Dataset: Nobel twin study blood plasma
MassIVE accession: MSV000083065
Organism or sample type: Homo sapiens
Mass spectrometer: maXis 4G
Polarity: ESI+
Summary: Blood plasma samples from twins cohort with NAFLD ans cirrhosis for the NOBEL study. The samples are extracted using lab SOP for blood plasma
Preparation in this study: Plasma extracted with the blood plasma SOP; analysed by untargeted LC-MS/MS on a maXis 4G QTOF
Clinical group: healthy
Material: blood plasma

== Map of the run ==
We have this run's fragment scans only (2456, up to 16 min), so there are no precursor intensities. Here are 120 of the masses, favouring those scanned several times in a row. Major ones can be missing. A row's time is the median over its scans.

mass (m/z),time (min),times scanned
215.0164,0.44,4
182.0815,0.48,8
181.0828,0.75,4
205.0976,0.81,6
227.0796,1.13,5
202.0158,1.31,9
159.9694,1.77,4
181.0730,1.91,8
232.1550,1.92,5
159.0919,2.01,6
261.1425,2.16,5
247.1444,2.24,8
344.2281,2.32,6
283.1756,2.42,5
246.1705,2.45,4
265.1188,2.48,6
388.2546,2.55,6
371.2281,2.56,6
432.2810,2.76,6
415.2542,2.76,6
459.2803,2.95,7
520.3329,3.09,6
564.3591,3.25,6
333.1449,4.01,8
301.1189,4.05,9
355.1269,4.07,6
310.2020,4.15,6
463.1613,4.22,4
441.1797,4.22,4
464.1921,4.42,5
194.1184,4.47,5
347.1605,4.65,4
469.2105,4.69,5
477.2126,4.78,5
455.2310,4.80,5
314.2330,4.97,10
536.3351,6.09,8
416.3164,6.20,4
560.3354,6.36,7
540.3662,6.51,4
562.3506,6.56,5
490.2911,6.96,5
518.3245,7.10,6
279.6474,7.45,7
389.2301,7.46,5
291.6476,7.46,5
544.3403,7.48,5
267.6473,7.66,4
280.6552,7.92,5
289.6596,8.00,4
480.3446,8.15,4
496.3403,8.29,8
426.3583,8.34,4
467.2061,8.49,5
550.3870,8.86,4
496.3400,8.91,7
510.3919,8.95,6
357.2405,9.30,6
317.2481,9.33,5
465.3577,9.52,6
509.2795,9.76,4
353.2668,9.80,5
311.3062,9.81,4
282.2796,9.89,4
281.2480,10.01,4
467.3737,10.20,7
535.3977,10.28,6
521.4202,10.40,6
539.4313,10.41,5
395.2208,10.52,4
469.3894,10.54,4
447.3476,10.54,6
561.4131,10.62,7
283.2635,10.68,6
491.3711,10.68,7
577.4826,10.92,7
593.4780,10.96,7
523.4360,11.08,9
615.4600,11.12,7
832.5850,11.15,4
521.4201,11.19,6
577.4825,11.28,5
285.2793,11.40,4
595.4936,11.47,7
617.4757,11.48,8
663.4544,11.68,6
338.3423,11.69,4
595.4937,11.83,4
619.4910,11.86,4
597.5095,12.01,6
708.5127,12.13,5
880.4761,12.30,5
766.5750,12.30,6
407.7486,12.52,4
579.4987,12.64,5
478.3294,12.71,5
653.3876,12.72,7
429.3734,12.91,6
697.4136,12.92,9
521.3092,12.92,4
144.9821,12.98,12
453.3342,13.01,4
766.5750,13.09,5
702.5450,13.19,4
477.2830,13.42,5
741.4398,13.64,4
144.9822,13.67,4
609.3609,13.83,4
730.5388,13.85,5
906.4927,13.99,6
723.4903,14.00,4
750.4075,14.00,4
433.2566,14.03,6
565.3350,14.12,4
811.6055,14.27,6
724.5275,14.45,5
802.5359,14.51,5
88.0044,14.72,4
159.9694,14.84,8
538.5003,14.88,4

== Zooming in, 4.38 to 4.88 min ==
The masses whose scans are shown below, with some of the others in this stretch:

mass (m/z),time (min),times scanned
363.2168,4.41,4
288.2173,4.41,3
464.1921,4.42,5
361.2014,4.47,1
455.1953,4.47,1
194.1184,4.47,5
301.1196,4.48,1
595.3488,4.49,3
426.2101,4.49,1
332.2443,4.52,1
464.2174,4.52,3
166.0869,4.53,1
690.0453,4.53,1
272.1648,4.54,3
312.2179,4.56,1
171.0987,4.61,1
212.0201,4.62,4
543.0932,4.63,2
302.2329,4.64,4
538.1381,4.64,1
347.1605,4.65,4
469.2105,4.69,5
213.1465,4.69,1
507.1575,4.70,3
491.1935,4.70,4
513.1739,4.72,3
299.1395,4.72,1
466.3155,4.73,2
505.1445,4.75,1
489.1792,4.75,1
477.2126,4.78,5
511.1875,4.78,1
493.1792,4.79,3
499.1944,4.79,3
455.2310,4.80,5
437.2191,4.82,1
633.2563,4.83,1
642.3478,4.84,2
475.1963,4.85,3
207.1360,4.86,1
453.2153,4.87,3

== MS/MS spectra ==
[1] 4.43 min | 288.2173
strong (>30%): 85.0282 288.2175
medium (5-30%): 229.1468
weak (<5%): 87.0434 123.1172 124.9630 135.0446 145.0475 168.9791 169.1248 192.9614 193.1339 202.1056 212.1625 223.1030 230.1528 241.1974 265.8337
The ion is C15H30NO4+. Likely class: Fatty Acyls.
Assigned peaks:
  288.2175 C15H30NO4+ (precursor)
  135.0446 C8H7O2+
  123.1172 C9H15+ (loss of C6H15NO4)
  87.0434 C4H7O2+
  85.0282 C4H5O2+

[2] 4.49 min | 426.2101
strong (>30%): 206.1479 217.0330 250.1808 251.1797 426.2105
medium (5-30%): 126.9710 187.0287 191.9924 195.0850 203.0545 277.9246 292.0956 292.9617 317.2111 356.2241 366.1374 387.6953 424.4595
Best ion formula, uncertain: C19H33NNaO8+. A better scan would help confirm this.

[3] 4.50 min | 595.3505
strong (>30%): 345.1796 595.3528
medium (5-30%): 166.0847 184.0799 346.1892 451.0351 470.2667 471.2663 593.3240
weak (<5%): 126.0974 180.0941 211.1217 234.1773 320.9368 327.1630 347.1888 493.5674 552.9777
Best ion formula, uncertain: C33H47N4O6+. A better scan would help confirm this.

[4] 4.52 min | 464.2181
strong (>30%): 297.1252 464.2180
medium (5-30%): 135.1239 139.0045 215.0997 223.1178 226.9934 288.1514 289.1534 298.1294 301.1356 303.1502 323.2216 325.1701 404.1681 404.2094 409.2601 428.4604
Best ion formula, uncertain: C26H30N3O5+. A better scan would help confirm this.

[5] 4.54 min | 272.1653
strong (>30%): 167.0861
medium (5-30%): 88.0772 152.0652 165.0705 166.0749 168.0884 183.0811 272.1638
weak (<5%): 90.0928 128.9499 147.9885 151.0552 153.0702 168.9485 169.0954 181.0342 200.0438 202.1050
Best ion formula, uncertain: C17H22NO2+. A better scan would help confirm this.
Assigned peaks:
  272.1638 C17H22NO2+ (precursor)
  183.0811 C13H11O+ (loss of C4H11NO)
  167.0861 C13H11+ (loss of C4H11NO2)

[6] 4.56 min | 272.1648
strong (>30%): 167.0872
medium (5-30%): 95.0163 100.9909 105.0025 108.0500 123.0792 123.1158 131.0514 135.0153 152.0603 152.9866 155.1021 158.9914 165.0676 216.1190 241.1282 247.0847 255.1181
The ion is C17H22NO2+. Much of the strong signal is not assigned to this ion.

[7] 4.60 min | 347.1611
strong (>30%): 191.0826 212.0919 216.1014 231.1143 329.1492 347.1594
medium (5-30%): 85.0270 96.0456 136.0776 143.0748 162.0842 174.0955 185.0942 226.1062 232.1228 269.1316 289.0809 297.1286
The ion is C18H23N2O5+. A better scan would help confirm this.

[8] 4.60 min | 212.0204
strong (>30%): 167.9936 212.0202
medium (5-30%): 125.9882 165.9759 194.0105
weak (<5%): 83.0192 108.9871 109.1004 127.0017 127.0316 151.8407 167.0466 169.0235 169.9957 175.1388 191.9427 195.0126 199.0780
Best ion formula, uncertain: C9H10NOS2+.
Structure candidates for C9H9NOS2 [M+H]+, most likely first:
  2-(1,3-benzothiazol-2-ylsulfanyl)ethanol, OCCSc1nc2ccccc2s1, p=39%
  something else, p=61%
Assigned peaks:
  212.0202 C9H10NOS2+ (precursor)
  167.9936 C7H6NS2+ (loss of C2H4O)

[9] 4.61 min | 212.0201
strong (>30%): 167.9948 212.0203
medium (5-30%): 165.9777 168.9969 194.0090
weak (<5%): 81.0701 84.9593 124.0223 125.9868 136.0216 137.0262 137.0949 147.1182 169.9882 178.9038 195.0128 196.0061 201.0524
Likely 2-(1,3-benzothiazol-2-ylsulfanyl)ethanol, OCCSc1nc2ccccc2s1 (C9H9NOS2, [M+H]+). Likely class: Benzothiazoles. A better scan would help confirm this.
Structure candidates for C9H9NOS2 [M+H]+, most likely first:
  2-(1,3-benzothiazol-2-ylsulfanyl)ethanol, OCCSc1nc2ccccc2s1, p=74%
  something else, p=26%
Assigned peaks:
  212.0203 C9H10NOS2+ (precursor)
  194.0090 C9H8NS2+ (loss of H2O)
  167.9948 C7H6NS2+ (loss of C2H4O)
  165.9777 C7H4NS2+ (loss of C2H6O)
  136.0216 C7H6NS+ (loss of C2H4OS)
  124.0223 C6H6NS+ (loss of C3H4OS)

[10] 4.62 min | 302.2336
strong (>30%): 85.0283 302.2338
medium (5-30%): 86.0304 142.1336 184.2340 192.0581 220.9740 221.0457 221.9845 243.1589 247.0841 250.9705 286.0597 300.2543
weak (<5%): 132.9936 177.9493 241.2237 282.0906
The ion is C16H32NO4+. A better scan would help confirm this.
Assigned peaks:
  302.2338 C16H32NO4+ (precursor)
  243.1589 C13H23O4+ (loss of C3H9N)
  85.0283 C4H5O2+

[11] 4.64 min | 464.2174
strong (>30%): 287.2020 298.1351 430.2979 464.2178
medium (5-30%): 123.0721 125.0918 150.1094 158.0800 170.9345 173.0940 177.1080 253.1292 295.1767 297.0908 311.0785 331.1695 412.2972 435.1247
Best ion formula, uncertain: C26H30N3O5+. A better scan would help confirm this.

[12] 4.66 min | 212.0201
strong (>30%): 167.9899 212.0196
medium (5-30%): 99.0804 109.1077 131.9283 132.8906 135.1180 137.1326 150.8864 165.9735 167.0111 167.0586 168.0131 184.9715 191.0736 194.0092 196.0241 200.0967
Best ion formula, uncertain: C9H10NOS2+. Much of the strong signal is not assigned to this ion.

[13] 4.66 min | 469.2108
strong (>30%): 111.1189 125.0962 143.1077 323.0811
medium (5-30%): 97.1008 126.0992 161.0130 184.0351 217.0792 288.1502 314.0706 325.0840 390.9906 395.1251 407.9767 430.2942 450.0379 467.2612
Small ions: 125.0962 C8H13O+, 97.1008 C7H13+.

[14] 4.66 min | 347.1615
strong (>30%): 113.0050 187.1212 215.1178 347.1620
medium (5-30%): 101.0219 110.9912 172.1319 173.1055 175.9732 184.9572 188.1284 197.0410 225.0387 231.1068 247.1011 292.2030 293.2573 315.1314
Best ion formula, uncertain: C18H23N2O5+. A better scan would help confirm this.

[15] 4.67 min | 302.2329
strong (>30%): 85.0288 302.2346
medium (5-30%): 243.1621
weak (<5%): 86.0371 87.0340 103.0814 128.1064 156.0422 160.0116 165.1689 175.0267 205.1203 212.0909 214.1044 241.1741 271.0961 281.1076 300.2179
Best ion formula, uncertain: C16H32NO4+.
Assigned peaks:
  302.2346 C16H32NO4+ (precursor)
  128.1064 C7H14NO+ (loss of C9H18O3)
  85.0288 C4H5O2+

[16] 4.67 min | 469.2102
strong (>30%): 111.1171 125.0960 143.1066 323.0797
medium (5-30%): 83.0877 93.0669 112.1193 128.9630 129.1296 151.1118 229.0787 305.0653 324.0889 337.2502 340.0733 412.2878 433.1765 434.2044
Small ions: 151.1118 C10H15O+, 143.1066 C8H15O2+, 125.0960 C8H13O+, 111.1171 C8H15+.

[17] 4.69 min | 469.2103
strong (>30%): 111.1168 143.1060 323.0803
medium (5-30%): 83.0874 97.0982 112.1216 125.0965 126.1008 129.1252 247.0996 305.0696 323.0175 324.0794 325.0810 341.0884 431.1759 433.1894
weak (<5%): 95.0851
Losses from the precursor: 2 H2O to 433.1894. Small ions: 125.0965 C8H13O+, 111.1168 C8H15+.

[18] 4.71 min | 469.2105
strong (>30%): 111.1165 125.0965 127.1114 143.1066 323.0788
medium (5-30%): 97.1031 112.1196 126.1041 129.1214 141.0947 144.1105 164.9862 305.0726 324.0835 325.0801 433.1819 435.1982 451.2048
Small ions: 143.1066 C8H15O2+, 125.0965 C8H13O+, 111.1165 C8H15+.

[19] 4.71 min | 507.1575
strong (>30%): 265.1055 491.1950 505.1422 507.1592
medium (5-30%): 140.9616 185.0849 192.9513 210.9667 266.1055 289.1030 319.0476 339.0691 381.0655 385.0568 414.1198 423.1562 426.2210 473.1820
Not annotated.

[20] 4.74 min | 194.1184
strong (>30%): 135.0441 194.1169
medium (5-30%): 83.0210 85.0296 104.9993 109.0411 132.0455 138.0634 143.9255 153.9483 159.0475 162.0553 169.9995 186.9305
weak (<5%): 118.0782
Best ion formula, uncertain: C11H16NO2+. A better scan would help confirm this.

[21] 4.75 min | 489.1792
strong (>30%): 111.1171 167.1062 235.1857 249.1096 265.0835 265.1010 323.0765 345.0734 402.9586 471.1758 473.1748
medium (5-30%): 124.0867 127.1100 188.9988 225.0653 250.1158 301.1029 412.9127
Small ions: 124.0867 C6H10N3+, 111.1171 C8H15+.

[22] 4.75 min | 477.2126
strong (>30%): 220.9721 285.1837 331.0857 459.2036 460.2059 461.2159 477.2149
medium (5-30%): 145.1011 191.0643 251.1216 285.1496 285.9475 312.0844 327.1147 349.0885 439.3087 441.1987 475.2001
Best ion formula, uncertain: C25H33O9+. Much of the strong signal is not assigned to this ion.

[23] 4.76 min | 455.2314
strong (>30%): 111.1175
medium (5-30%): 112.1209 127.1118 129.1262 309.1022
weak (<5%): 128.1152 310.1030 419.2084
Small ions: 127.1118 C8H15O+, 111.1175 C8H15+.

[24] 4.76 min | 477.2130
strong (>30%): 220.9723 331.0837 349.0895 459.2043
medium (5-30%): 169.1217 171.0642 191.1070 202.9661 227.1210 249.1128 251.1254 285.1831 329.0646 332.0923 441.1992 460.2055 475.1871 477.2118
Best ion formula, uncertain: C26H29N4O5+.

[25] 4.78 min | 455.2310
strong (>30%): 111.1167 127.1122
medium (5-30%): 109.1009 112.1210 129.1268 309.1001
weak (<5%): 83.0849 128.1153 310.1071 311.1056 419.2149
Small ions: 127.1122 C8H15O+, 111.1167 C8H15+, 109.1009 C8H13+.

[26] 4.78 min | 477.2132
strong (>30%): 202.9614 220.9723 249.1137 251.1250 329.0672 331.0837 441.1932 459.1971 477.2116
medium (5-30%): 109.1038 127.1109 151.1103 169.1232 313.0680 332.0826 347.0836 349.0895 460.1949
Losses from the precursor: 2 H2O to 441.1932. Small ions: 169.1232 C10H17O2+.

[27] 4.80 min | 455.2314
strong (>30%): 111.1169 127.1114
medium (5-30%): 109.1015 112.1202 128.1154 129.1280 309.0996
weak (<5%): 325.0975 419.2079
Small ions: 129.1280 C8H17O+, 111.1169 C8H15+, 109.1015 C8H13+. Ranked ion formulas (unconfirmed): C20H39O9S+ 0.14.

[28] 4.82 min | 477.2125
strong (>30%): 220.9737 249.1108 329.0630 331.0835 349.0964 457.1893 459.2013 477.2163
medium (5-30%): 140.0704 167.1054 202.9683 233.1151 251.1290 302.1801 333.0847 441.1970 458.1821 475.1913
Losses from the precursor: H2O to 459.2013. Small ions: 140.0704 C7H10NO2+.

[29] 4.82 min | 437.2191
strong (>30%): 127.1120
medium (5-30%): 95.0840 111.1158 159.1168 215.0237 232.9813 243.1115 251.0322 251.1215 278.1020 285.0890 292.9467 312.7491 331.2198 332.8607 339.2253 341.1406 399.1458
Small ions: 159.1168 C12H15+, 127.1120 C8H15O+.

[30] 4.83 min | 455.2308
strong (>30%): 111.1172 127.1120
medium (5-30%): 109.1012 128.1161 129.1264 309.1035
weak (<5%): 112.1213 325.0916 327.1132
Small ions: 127.1120 C8H15O+, 111.1172 C8H15+, 109.1012 C8H13+.

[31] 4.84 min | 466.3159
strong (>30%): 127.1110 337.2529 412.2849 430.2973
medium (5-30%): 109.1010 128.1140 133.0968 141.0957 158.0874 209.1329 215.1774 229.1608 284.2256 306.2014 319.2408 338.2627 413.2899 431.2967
The ion is C26H44NO6+.

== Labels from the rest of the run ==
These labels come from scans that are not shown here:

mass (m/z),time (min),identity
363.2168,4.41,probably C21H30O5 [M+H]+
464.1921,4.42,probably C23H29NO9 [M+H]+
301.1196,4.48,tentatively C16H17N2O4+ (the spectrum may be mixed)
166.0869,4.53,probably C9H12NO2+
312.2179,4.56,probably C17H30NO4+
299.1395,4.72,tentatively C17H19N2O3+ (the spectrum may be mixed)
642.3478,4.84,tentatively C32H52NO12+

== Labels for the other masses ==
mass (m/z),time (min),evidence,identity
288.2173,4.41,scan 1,C15H30NO4+
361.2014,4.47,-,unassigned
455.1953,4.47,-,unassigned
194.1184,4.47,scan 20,tentatively C11H16NO2+
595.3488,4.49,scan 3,tentatively C33H47N4O6+
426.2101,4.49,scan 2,tentatively C19H33NNaO8+
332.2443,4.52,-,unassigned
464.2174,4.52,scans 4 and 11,tentatively C26H30N3O5+
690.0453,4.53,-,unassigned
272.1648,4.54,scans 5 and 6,tentatively C17H22NO2+
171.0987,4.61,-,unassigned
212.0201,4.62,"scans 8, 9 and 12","likely 2-(1,3-benzothiazol-2-ylsulfanyl)ethanol, C9H9NOS2 [M+H]+, usually a lab contaminant"
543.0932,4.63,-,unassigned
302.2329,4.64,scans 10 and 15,probably C16H32NO4+
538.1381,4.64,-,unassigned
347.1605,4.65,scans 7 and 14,probably C18H23N2O5+
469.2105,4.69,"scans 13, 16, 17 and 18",unassigned
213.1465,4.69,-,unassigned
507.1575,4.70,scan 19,unassigned
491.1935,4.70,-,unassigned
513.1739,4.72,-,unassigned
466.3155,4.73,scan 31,probably C26H44NO6+
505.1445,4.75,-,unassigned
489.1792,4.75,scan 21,unassigned
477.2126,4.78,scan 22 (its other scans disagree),tentatively C25H33O9+ (the spectrum may be mixed)
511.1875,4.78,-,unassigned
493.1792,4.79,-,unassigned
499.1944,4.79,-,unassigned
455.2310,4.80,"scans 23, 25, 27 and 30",unassigned
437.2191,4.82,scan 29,unassigned
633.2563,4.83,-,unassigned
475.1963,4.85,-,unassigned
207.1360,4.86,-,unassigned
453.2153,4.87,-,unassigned